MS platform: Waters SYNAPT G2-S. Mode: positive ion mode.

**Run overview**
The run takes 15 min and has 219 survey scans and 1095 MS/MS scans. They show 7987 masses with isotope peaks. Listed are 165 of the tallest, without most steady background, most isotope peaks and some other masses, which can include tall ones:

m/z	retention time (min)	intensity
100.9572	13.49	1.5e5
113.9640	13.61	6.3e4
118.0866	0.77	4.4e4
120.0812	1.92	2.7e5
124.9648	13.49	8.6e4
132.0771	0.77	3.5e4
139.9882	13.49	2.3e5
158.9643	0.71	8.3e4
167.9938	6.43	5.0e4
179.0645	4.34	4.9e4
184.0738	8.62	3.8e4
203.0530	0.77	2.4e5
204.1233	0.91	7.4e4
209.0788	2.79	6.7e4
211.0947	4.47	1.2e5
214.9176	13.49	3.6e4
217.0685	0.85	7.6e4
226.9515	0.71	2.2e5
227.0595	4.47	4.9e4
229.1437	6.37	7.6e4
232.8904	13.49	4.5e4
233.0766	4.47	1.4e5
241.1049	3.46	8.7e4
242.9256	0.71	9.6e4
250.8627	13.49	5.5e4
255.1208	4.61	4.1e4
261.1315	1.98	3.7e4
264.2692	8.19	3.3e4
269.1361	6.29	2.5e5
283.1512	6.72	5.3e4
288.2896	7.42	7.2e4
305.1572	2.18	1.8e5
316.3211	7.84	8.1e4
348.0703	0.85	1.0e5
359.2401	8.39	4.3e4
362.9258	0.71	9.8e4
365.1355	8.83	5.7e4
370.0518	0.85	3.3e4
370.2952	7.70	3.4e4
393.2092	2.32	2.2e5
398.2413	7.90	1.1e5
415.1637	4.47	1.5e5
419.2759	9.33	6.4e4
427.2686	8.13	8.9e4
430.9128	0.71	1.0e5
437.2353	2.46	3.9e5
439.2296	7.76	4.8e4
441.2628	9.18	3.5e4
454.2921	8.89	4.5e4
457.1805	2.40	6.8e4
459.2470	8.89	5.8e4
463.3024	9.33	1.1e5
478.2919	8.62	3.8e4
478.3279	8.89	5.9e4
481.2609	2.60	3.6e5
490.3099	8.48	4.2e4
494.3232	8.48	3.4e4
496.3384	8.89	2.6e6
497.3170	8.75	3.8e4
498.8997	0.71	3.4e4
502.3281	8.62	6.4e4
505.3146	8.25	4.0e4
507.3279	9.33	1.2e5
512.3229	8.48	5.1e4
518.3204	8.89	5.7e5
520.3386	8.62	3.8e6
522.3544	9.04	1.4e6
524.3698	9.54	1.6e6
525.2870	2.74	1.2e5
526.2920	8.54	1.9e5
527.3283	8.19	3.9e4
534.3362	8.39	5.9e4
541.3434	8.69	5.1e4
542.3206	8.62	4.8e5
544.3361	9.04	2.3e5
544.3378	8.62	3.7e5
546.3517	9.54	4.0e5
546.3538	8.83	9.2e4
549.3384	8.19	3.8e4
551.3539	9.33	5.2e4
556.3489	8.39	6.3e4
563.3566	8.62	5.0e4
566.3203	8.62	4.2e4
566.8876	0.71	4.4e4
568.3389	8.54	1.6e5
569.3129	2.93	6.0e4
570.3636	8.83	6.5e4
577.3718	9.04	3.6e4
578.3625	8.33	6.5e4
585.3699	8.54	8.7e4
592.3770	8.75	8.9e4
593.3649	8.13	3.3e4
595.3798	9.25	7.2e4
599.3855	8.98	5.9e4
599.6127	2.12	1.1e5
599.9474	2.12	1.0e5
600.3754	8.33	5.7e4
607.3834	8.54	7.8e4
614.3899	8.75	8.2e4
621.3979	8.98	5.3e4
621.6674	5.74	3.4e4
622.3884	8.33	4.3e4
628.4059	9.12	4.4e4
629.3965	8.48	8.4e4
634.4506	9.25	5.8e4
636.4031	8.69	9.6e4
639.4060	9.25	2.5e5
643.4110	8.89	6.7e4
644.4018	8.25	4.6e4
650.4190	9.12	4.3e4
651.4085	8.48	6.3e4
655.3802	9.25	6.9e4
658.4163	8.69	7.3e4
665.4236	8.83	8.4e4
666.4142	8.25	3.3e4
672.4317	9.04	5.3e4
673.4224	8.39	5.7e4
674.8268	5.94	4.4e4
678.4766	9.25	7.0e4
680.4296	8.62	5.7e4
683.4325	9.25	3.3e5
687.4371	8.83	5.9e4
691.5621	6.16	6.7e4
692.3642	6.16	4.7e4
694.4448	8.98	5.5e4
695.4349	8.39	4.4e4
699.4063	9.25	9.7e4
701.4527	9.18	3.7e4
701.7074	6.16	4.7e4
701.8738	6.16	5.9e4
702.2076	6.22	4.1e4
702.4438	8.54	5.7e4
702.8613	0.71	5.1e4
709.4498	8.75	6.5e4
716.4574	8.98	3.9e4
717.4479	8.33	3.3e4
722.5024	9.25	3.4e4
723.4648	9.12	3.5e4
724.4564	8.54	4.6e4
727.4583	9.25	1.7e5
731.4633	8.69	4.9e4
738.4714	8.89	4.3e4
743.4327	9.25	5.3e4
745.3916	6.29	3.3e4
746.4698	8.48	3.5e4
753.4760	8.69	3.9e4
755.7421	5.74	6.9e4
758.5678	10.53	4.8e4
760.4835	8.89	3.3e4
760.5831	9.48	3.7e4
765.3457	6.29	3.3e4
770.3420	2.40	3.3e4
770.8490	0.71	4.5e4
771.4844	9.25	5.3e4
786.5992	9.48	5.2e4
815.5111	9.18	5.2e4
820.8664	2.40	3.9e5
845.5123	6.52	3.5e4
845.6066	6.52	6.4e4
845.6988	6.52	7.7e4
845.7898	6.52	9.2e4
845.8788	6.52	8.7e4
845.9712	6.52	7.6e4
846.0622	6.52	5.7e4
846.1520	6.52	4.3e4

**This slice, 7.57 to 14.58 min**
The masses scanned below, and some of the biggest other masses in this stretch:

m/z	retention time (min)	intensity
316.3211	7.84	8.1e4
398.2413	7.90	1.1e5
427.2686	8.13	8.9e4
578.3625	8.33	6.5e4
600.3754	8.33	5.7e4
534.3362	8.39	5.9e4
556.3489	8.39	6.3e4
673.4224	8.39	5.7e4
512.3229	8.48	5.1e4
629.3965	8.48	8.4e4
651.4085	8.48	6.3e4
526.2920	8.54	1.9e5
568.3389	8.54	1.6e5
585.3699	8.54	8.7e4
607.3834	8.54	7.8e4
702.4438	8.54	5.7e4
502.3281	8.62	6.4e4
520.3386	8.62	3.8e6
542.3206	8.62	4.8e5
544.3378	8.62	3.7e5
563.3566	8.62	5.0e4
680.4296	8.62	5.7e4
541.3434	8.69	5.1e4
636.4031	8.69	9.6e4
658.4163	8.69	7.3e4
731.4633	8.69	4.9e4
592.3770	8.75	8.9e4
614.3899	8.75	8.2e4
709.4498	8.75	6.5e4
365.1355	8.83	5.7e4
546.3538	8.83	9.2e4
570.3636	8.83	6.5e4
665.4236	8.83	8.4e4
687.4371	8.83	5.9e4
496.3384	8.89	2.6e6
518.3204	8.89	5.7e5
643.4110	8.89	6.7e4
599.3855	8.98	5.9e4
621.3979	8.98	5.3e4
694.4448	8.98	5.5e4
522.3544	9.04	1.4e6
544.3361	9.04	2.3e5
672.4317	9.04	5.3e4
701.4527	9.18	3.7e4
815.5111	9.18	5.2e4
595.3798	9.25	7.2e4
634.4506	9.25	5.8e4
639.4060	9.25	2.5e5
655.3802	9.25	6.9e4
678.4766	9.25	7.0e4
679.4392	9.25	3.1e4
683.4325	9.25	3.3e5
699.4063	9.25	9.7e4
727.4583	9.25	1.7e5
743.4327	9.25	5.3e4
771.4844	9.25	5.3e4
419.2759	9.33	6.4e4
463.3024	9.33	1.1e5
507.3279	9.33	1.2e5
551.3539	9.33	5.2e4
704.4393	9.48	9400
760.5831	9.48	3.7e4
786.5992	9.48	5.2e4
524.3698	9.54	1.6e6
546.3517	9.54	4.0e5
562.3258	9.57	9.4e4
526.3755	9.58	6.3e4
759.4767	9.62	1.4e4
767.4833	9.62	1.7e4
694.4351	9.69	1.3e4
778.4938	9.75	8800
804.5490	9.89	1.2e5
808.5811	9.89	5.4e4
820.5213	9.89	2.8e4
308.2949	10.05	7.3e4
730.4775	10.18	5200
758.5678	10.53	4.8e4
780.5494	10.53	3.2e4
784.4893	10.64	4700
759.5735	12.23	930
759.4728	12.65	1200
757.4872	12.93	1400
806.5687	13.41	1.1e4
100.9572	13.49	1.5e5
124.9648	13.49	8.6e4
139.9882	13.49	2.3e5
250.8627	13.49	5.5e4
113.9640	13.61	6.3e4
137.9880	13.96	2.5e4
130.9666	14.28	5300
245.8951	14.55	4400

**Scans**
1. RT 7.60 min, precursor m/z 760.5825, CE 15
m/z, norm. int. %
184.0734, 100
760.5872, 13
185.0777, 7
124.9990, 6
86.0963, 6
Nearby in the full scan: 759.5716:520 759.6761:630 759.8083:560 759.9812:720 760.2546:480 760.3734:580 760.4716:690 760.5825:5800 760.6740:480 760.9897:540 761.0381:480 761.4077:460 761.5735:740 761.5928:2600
Likely the lipid PC 34:1 (C42H82NO8P, [M+H]+). The spectrum may be mixed.
Annotated peaks: m/z 86.0963 C5H12N+; m/z 124.9990 C2H6O4P+; m/z 184.0734 C5H15NO4P+; m/z 760.5872 precursor

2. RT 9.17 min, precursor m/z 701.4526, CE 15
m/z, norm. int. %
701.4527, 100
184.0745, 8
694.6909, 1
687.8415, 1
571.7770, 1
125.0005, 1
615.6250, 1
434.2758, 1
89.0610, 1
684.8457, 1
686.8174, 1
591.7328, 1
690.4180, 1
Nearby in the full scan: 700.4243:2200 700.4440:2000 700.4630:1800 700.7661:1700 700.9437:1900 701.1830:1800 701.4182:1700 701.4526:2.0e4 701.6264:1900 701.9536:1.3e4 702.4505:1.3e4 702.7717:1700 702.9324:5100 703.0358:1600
Candidate ion formulas, none certain: C41H66O7P+, score 0.11. The spectrum may be mixed.

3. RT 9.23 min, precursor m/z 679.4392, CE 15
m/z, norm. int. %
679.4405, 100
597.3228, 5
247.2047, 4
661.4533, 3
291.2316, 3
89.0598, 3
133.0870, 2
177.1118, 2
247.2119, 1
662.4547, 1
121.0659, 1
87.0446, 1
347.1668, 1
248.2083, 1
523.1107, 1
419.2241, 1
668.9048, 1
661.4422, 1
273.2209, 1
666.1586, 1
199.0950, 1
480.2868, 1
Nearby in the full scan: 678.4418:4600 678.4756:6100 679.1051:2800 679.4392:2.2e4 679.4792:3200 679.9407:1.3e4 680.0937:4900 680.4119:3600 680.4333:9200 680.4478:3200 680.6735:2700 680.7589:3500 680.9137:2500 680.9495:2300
Not annotated. The spectrum may be mixed.

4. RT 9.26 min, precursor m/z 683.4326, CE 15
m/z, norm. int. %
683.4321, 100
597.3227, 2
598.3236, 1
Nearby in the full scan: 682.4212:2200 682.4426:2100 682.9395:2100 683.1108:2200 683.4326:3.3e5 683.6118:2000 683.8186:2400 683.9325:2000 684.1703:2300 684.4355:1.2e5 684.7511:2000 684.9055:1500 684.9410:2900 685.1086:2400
Tentatively CCCCCCCCCc1ccc(OCCOCCOCCOCCOCCOCCOCCOCCOCCOCCO)cc1 (C35H64O11, [M+Na]+). This ion alone may not settle the call.
Annotated peaks: m/z 597.3227 C29H50NaO11+; m/z 683.4321 precursor

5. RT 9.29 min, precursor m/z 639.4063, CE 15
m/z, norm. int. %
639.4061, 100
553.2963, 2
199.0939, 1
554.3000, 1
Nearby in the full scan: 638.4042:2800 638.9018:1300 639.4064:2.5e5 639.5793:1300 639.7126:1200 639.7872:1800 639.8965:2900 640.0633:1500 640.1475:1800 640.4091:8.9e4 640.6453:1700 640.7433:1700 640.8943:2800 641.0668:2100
Tentative composition C33H60NaO10+. This scan alone may not settle the call.
Annotated peaks: m/z 199.0939 C8H16NaO4+; m/z 553.2963 C27H46NaO10+; m/z 639.4061 precursor

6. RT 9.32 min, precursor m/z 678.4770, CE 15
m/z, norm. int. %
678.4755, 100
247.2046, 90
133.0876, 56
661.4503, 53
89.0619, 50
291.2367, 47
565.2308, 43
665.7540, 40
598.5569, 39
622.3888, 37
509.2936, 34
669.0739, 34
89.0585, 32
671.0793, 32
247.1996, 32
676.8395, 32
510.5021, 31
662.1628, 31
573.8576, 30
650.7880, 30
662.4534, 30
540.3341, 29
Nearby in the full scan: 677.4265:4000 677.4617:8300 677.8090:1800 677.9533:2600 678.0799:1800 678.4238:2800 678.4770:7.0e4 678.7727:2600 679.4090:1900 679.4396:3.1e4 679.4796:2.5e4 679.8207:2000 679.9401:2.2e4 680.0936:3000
Comes out with scan 4, and together they fit one molecule, C35H64O11, as [M+Na]+ there and [M+NH4]+ here. That would make the ion C35H68NO11+.

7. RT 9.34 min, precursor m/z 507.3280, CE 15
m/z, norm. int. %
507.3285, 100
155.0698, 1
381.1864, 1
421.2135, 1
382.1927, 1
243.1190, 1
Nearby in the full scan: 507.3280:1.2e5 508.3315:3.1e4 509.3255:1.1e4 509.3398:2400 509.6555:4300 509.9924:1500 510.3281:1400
C27H48NaO7+; most likely C27H48O7 as [M+Na]+. No structure assigned. This scan alone may not settle the call.
Chance of each structure for C27H48O7 [M+Na]+: CCCCCCC(C)(C)c1ccc(OCCOCCOCCOCCOCCOCCO)cc1: 0.13; CCC(C)(CC(C)(C)C)c1ccc(OCCOCCOCCOCCOCCOCCO)cc1 (in silico): 0.03; other: 0.84
Annotated peaks: m/z 155.0698 C8H11O3+; m/z 381.1864 C18H30NaO7+; m/z 507.3285 precursor

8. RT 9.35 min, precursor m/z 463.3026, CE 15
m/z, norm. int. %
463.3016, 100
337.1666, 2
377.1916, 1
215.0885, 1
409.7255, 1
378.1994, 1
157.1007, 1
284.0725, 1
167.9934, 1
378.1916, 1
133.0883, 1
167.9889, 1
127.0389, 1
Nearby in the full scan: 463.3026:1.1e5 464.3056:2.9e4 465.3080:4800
The ion is C25H44NaO6+. This scan alone may not settle the call.

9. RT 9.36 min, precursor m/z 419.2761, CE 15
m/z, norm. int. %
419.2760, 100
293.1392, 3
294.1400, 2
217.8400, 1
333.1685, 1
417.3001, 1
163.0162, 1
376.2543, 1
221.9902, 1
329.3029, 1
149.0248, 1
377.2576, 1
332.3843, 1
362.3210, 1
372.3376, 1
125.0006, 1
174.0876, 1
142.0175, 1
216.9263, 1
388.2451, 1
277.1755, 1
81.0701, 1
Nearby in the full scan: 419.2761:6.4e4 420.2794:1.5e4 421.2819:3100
Tentative composition C23H40NaO5+. This scan alone may not settle the call.

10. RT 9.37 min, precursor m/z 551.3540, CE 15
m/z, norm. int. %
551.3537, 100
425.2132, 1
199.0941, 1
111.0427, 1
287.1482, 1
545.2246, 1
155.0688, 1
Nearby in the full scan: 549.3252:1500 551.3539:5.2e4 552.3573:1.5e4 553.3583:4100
C29H52NaO8+; most likely C29H52O8 as [M+Na]+. No structure assigned. This scan alone may not settle the call.
Chance of each structure for C29H52O8 [M+Na]+: CCCCCCC(C)(C)c1ccc(OCCOCCOCCOCCOCCOCCOCCO)cc1: 0.43; CCC(C)(C)CC(C)(C)c1ccc(OCCOCCOCCOCCOCCOCCOCCO)cc1 (in silico): 0.03; other: 0.54
Annotated peaks: m/z 111.0427 C4H8NaO2+; m/z 155.0688 C6H12NaO3+; m/z 199.0941 C8H16NaO4+; m/z 425.2132 C20H34NaO8+; m/z 551.3537 precursor

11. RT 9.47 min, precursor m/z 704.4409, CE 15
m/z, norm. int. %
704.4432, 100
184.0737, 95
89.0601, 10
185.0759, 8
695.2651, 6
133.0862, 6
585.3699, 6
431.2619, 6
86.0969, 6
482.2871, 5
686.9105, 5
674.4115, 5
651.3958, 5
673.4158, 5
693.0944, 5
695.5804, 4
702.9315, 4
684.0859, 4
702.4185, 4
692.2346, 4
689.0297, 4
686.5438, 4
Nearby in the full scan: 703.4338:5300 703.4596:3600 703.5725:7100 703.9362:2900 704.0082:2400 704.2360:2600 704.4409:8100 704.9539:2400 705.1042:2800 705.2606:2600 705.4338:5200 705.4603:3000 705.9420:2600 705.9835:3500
Unknown. The spectrum may be mixed.

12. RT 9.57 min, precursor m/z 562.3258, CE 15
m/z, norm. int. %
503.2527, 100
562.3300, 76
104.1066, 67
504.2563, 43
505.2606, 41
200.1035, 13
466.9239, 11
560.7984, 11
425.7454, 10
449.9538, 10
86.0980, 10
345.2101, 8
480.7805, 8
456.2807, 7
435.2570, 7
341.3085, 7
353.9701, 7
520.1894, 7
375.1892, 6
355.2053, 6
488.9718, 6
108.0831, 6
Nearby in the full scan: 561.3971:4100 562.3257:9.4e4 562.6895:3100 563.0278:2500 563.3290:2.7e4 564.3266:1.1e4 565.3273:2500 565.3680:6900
A weak lead: LPC 18:0, C26H54NO7P, [M+K]+.
Annotated peaks: m/z 104.1066 C5H14NO+; m/z 200.1035 C6H19NO4P+; m/z 503.2527 C23H45KO7P+; m/z 562.3300 precursor

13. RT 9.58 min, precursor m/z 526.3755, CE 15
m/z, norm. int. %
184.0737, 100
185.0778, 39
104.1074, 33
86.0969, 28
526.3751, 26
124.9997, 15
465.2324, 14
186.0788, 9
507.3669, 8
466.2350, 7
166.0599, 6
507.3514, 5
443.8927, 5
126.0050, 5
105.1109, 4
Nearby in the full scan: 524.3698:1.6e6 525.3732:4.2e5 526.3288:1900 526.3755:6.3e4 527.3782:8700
The ion is C26H55NO7P+. The selected precursor is its M+2 isotope peak.

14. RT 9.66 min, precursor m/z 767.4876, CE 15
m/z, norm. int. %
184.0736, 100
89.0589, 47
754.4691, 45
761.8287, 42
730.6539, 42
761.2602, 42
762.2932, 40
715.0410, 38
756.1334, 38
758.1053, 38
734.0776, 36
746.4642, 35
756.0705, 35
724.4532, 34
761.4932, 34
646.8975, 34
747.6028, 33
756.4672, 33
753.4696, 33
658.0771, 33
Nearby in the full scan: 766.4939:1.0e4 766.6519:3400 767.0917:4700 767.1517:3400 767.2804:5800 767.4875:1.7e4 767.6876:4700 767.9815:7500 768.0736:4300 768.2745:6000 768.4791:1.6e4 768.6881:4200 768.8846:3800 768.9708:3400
Likely multiply charged ion. This ion alone may not settle the call. The spectrum may be mixed.

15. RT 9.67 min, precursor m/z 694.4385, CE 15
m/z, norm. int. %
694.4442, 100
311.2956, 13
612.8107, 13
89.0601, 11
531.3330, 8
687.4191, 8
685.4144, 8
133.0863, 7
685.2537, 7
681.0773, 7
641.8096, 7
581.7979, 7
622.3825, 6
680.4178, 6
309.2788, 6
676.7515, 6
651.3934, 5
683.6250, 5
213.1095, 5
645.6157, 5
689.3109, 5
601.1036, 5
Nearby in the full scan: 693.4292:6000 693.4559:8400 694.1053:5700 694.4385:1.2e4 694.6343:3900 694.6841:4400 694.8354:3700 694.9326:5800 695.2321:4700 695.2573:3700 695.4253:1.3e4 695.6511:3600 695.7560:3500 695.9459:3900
Likely multiply charged ion. This ion alone may not settle the call. The spectrum may be mixed.

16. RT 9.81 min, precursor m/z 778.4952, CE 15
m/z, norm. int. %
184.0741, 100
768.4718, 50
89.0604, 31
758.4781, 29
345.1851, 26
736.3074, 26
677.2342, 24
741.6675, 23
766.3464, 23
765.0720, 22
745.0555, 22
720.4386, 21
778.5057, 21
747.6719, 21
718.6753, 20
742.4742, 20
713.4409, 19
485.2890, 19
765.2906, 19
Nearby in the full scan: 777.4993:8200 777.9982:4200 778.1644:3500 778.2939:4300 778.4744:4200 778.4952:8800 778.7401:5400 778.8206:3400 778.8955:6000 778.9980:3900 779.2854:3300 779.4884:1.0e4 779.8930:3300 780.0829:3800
Not annotated. The spectrum may be mixed.

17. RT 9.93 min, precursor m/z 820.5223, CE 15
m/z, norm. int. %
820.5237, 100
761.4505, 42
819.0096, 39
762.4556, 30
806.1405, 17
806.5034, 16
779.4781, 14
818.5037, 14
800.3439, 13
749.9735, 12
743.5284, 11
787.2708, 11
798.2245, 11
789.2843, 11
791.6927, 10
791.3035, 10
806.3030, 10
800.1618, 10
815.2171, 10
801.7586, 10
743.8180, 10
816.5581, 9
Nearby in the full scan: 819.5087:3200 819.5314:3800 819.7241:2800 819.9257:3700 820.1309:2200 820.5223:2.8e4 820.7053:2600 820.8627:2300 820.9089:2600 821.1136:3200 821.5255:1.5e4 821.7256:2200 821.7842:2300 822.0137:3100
Tentative composition C42H81KNNaO8P+. This ion alone may not settle the call. The spectrum may be mixed.

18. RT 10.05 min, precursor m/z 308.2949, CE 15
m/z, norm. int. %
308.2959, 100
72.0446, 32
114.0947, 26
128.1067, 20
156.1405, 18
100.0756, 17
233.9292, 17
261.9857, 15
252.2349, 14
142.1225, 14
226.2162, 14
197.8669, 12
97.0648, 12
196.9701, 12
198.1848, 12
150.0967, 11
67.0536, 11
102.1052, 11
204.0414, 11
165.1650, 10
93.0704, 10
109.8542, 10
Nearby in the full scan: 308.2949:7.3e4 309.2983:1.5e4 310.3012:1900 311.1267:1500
The ion is C20H38NO+. This scan alone may not settle the call.

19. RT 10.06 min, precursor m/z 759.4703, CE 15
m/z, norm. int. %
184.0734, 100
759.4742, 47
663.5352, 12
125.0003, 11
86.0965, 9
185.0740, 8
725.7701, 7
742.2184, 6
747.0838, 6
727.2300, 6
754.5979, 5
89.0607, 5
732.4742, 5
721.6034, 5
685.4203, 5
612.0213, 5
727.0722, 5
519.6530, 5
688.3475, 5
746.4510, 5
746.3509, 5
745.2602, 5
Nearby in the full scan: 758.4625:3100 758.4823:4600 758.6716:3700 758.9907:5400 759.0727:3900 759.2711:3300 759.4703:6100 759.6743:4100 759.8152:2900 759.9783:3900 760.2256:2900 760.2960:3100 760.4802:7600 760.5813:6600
No annotation. The spectrum may be mixed.

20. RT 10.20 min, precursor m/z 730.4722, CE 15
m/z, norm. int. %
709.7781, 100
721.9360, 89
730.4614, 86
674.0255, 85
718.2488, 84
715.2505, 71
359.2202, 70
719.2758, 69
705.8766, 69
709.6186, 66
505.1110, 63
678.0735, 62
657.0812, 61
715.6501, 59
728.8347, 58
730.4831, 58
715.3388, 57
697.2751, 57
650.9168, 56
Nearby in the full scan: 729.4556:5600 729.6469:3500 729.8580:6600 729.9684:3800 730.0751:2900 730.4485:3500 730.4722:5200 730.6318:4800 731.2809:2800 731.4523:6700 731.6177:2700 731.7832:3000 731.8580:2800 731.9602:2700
Tentative composition C38H68NO12+. This ion alone may not settle the call. The spectrum may be mixed.

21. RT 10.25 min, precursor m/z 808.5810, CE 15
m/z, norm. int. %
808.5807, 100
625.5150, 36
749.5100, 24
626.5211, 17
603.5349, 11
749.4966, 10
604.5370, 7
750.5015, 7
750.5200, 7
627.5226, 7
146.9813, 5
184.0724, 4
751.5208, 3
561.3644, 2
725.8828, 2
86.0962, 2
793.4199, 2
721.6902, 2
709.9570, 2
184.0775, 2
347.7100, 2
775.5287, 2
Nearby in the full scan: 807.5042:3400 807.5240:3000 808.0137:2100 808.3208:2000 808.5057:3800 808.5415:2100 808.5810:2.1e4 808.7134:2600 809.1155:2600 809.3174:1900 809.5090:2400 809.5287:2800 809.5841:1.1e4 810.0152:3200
The ion is C44H84NNaO8P+. The spectrum may be mixed.
Annotated peaks: m/z 86.0962 C5H12N+; m/z 146.9813 C2H5NaO4P+; m/z 749.5100 C41H75NaO8P+; m/z 750.5015 C40H74NNaO8P+; m/z 750.5200 C41H76NaO8P+•; m/z 808.5807 precursor

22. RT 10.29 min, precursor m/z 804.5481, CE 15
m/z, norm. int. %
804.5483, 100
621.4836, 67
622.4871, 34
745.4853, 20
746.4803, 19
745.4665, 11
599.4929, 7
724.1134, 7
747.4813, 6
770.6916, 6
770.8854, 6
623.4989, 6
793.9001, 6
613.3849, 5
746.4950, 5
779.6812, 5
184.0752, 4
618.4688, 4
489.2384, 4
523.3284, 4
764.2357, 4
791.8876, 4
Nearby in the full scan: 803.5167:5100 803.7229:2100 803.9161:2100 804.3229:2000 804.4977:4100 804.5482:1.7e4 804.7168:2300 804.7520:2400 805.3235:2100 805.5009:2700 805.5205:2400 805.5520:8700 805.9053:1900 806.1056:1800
A weak lead: PC 36:4, C44H80NO8P, [M+Na]+. The spectrum may be mixed.
Annotated peaks: m/z 184.0752 C12H10NO+; m/z 489.2384 C25H39NaO6P+; m/z 804.5483 precursor

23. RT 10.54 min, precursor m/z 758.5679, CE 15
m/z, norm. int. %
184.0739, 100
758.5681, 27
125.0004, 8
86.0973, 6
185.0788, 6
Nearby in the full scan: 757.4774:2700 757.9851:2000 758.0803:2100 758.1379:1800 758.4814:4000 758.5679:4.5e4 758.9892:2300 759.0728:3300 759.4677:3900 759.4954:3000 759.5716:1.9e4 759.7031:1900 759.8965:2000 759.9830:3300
A weak lead: PC 34:2, C42H80NO8P, [M+H]+. The spectrum may be mixed.
Annotated peaks: m/z 86.0973 C5H12N+; m/z 125.0004 C2H6O4P+; m/z 184.0739 C5H15NO4P+; m/z 758.5681 precursor

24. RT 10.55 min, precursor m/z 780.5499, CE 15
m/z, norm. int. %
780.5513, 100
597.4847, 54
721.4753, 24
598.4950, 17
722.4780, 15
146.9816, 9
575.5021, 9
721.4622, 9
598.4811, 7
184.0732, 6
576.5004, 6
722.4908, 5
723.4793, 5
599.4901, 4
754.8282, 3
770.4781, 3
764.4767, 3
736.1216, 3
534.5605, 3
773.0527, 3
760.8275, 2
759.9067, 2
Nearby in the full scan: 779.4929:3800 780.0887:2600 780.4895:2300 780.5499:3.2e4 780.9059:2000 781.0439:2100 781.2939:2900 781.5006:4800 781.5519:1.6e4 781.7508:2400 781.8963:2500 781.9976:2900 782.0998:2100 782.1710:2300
Comes out with scan 23, and the two masses fit one molecule, C42H80NO8P, as [M+H]+ there and [M+Na]+ here. A weak lead: PC 34:2, C42H80NO8P, [M+Na]+. The spectrum may be mixed.
Annotated peaks: m/z 146.9816 C2H5NaO4P+; m/z 534.5605 C36H72NO+; m/z 721.4753 C39H71NaO8P+; m/z 722.4780 C38H70NNaO8P+; m/z 722.4908 C39H72NaO8P+•; m/z 780.5513 precursor

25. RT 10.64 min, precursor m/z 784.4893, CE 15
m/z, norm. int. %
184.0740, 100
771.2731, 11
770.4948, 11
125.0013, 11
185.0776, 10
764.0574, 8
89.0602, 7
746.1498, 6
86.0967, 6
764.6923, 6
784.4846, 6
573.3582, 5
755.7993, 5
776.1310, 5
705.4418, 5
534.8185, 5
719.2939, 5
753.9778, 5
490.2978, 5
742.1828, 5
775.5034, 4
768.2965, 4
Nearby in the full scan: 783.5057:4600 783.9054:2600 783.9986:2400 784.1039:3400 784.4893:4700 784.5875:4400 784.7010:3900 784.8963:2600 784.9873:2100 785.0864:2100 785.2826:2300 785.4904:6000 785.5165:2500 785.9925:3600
Unknown. The spectrum may be mixed.

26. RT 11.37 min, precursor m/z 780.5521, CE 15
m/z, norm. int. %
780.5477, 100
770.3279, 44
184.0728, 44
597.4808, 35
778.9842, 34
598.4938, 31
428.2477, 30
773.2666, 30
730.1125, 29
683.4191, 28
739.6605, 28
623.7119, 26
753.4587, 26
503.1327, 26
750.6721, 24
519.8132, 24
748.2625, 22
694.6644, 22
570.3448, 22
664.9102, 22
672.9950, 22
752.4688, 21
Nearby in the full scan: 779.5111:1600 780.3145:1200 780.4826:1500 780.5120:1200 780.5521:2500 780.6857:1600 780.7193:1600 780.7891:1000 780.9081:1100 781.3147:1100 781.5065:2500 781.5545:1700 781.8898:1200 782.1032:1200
This mass peaks at the same time as that of scan 23, and the two masses fit one molecule, C42H80NO8P, as [M+H]+ there and [M+Na]+ here. So this ion is probably C42H80NNaO8P+.

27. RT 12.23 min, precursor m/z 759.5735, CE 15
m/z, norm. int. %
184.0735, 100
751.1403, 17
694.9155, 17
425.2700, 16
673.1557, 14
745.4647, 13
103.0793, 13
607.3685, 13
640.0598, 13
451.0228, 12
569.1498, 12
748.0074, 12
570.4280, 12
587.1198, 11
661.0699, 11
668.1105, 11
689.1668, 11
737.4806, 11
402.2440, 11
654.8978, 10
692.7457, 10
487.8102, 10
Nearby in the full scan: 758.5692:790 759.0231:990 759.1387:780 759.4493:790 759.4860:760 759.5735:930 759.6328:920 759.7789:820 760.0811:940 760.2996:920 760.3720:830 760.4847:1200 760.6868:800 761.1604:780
Tentative composition C42H81NO8P+. The selected precursor is its M+1 isotope peak. The spectrum may be mixed.

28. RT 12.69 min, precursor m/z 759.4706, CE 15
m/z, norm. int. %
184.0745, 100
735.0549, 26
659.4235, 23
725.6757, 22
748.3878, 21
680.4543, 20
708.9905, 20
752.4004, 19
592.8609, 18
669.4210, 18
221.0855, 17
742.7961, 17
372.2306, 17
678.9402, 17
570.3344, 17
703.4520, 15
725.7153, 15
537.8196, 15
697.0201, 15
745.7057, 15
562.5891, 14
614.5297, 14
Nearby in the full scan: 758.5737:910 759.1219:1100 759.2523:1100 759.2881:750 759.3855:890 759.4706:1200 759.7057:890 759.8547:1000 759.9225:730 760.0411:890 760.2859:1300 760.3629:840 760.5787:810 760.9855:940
No confident match or formula. The spectrum may be mixed.

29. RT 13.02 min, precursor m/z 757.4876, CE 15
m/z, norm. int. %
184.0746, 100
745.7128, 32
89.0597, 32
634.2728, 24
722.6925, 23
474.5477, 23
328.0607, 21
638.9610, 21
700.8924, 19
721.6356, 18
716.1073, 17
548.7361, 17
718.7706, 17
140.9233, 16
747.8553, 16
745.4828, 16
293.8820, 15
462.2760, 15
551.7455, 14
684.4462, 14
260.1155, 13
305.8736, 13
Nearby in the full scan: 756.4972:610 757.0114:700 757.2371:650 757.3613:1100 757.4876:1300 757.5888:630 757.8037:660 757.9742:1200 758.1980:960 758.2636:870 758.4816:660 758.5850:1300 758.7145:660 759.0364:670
No confident match or formula. The spectrum may be mixed.

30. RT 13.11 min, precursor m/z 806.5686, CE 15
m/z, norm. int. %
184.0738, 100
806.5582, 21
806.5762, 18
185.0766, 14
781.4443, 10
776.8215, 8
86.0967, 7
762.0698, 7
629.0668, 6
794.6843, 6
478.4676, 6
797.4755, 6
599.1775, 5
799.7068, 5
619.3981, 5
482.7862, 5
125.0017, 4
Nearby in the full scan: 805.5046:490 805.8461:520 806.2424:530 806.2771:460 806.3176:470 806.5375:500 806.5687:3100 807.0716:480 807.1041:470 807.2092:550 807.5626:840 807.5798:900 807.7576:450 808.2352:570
Likely the lipid PC 38:6 (C46H80NO8P, [M+H]+). The spectrum may be mixed.
Annotated peaks: m/z 86.0967 C5H12N+; m/z 184.0738 C5H15NO4P+; m/z 806.5762 precursor

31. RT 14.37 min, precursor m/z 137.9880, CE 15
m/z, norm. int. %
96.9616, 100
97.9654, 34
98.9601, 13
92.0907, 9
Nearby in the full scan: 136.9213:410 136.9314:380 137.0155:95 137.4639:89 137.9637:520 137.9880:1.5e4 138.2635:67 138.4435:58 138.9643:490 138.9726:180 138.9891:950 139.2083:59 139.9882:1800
Likely inorganic or metal-containing ion.

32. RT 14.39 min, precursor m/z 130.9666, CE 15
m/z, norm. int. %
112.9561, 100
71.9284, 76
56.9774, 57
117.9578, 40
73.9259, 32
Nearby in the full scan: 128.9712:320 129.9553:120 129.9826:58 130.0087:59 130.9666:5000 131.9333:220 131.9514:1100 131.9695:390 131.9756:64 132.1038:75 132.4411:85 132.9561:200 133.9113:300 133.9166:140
Likely inorganic or metal-containing ion. This scan alone may not settle the call.

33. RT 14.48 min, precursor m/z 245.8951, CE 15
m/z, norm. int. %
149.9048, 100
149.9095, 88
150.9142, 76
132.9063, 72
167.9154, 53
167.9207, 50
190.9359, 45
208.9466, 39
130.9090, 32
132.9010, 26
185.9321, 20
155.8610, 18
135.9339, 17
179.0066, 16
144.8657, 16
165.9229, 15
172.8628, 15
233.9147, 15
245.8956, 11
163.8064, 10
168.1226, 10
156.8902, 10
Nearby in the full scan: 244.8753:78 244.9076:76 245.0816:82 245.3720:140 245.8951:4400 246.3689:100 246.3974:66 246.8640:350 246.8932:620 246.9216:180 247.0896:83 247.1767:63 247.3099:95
Likely inorganic or metal-containing ion.

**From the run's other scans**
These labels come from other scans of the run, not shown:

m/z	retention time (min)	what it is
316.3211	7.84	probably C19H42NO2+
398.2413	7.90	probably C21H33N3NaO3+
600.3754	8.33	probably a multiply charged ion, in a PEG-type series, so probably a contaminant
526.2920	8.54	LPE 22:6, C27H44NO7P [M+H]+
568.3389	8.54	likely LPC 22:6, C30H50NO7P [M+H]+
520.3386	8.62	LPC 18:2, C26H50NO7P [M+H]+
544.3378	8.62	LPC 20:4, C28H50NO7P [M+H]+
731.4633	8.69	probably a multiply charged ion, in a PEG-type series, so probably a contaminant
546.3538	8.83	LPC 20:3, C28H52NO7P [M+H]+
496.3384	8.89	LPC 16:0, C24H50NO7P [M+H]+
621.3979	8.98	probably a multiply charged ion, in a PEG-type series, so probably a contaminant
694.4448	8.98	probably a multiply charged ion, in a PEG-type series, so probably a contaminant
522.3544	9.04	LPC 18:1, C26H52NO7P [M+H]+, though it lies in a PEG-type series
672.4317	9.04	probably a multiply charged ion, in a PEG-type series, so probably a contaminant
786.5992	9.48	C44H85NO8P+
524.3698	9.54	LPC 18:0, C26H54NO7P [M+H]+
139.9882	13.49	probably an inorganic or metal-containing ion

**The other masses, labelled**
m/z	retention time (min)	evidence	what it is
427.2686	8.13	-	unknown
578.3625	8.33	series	likely an ethoxylated polymer, in a series 44.026 Da apart in neutral mass
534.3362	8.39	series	likely an ethoxylated polymer, in a series 44.026 Da apart in neutral mass
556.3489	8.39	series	likely an ethoxylated polymer, in a series 44.026 Da apart in neutral mass
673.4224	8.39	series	likely an ethoxylated polymer, in a series 44.026 Da apart in neutral mass
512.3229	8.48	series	likely an ethoxylated polymer, in a series 44.026 Da apart in neutral mass
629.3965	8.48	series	likely an ethoxylated polymer, in a series 44.026 Da apart in neutral mass
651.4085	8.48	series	likely an ethoxylated polymer, in a series 44.026 Da apart in neutral mass
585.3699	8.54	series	likely an ethoxylated polymer, in a series 44.026 Da apart in neutral mass
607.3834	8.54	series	likely an ethoxylated polymer, in a series 44.026 Da apart in neutral mass
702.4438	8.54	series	likely an ethoxylated polymer, in a series 44.026 Da apart in neutral mass
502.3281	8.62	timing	probably [M+H-H2O]+ of the molecule that gives 520.3386 (LPC 18:2)
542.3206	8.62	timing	probably [M+Na]+ of the molecule that gives 520.3386 (LPC 18:2)
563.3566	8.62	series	likely an ethoxylated polymer, in a series 44.026 Da apart in neutral mass
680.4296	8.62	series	likely an ethoxylated polymer, in a series 44.026 Da apart in neutral mass
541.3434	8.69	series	likely an ethoxylated polymer, in a series 44.026 Da apart in neutral mass
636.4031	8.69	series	likely an ethoxylated polymer, in a series 44.026 Da apart in neutral mass
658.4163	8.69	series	likely an ethoxylated polymer, in a series 44.026 Da apart in neutral mass
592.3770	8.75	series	likely an ethoxylated polymer, in a series 44.026 Da apart in neutral mass
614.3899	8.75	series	likely an ethoxylated polymer, in a series 44.026 Da apart in neutral mass
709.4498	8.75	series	likely an ethoxylated polymer, in a series 44.026 Da apart in neutral mass
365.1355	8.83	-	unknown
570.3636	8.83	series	likely an ethoxylated polymer, in a series 44.026 Da apart in neutral mass
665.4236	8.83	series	likely an ethoxylated polymer, in a series 44.026 Da apart in neutral mass
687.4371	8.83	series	likely an ethoxylated polymer, in a series 44.026 Da apart in neutral mass
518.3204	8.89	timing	probably [M+Na]+ of the molecule that gives 496.3384 (LPC 16:0)
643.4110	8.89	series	likely an ethoxylated polymer, in a series 44.026 Da apart in neutral mass
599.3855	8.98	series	likely an ethoxylated polymer, in a series 44.026 Da apart in neutral mass
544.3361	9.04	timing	probably [M+Na]+ of the molecule that gives 522.3544 (LPC 18:1), though it lies in a PEG-type series
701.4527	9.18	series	likely an ethoxylated polymer, in a series 44.026 Da apart in neutral mass
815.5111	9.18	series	likely an ethoxylated polymer, in a series 44.026 Da apart in neutral mass
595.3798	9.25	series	likely an ethoxylated polymer, in a series 44.026 Da apart in neutral mass
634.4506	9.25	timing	probably [M+NH4]+ of the molecule that gives 639.4060 (tentatively C33H60O10), in a PEG-type series, so probably a contaminant
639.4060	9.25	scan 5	tentatively C33H60NaO10+, which with 634.4506 and 655.3802 fits [M+Na]+ of C33H60O10, in a PEG-type series, so probably a contaminant
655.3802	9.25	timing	probably [M+K]+ of the molecule that gives 639.4060 (tentatively C33H60O10), in a PEG-type series, so probably a contaminant
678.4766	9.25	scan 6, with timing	probably [M+NH4]+ of the molecule that gives 683.4325 (C35H64O11), usually a lab contaminant
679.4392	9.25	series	likely an ethoxylated polymer, in a series 44.026 Da apart in neutral mass
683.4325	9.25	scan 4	tentatively CCCCCCCCCc1ccc(OCCOCCOCCOCCOCCOCCOCCOCCOCCOCCO)cc1, C35H64O11 [M+Na]+, usually a lab contaminant
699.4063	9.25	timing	probably [M+K]+ of the molecule that gives 683.4325 (C35H64O11), usually a lab contaminant
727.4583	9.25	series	likely an ethoxylated polymer, in a series 44.026 Da apart in neutral mass
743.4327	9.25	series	likely an ethoxylated polymer, in a series 44.026 Da apart in neutral mass
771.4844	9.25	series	likely an ethoxylated polymer, in a series 44.026 Da apart in neutral mass
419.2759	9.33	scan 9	tentatively C23H40NaO5+, in a PEG-type series, so probably a contaminant
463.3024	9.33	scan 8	probably C25H44NaO6+, in a PEG-type series, so probably a contaminant
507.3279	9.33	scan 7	probably C27H48O7 [M+Na]+, in a PEG-type series, so probably a contaminant
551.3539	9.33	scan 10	probably C29H52O8 [M+Na]+, in a PEG-type series, so probably a contaminant
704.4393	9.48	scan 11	unknown
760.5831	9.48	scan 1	likely PC 34:1, C42H82NO8P [M+H]+ (the spectrum may be mixed)
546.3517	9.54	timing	probably [M+Na]+ of the molecule that gives 524.3698 (LPC 18:0)
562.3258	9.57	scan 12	tentatively LPC 18:0, C26H54NO7P [M+K]+
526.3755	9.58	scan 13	perhaps an isotope peak of C26H55NO7P+
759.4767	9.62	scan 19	unknown
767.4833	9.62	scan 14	probably a multiply charged ion
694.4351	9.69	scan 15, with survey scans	probably an isotope peak of 694.1050
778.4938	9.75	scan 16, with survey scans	probably an isotope peak of 778.1656
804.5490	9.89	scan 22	tentatively PC 36:4, C44H80NO8P [M+Na]+ (the spectrum may be mixed)
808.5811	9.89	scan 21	C44H84NNaO8P+ (the spectrum may be mixed)
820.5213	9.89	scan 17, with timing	tentatively C42H81KNNaO8P+ (the spectrum may be mixed), though it may just be [M+K]+ of the molecule that gives 804.5490 (tentatively PC 36:4)
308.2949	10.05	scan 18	probably C20H38NO+
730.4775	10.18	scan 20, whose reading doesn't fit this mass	unknown
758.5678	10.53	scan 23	tentatively PC 34:2, C42H80NO8P [M+H]+ (the spectrum may be mixed)
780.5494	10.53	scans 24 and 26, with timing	probably [M+Na]+ of the molecule that gives 758.5678 (tentatively PC 34:2)
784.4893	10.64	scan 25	unknown
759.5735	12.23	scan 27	perhaps an isotope peak of C42H81NO8P+
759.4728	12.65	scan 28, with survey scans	probably an isotope peak of 759.1367
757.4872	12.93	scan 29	unknown
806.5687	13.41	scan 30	likely PC 38:6, C46H80NO8P [M+H]+ (the spectrum may be mixed)
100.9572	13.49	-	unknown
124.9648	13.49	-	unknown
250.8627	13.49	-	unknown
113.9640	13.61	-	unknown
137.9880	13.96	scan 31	probably an inorganic or metal-containing ion
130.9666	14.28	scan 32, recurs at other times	probably an inorganic or metal-containing ion (perhaps background, or a peak's tail)
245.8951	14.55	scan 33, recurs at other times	probably an inorganic or metal-containing ion (perhaps background, or a peak's tail)

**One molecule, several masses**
- At 8.62 min, 3 masses probably come from one molecule, LPC 18:2 (C26H50NO7P): 520.3386 [M+H]+, 542.3206 [M+Na]+ and 502.3281 [M+H-H2O]+.
- At 8.89 min, 2 masses probably come from one molecule, LPC 16:0 (C24H50NO7P): 496.3384 [M+H]+ and 518.3204 [M+Na]+.
- At 9.04 min, 2 masses probably come from one molecule, LPC 18:1 (C26H52NO7P), though it lies in a PEG-type series: 522.3544 [M+H]+ and 544.3361 [M+Na]+.
- At 9.25 min, 3 masses probably come from one molecule, tentatively CCCCCCCCCc1ccc(OCCOCCOCCOCCOCCOCCOCCOCCOCCOCCO)cc1 (C35H64O11), usually a lab contaminant: 683.4325 [M+Na]+, 678.4766 [M+NH4]+ and 699.4063 [M+K]+.
- At 9.25 min, 3 masses probably come from one molecule, C33H60O10, in a PEG-type series, so probably a contaminant: 639.4060 [M+Na]+, 634.4506 [M+NH4]+ and 655.3802 [M+K]+.
- At 9.54 min, 2 masses probably come from one molecule, LPC 18:0 (C26H54NO7P): 524.3698 [M+H]+ and 546.3517 [M+Na]+.
- At 10.53 min, 2 masses probably come from one molecule, tentatively PC 34:2 (C42H80NO8P): 758.5678 [M+H]+ and 780.5494 [M+Na]+.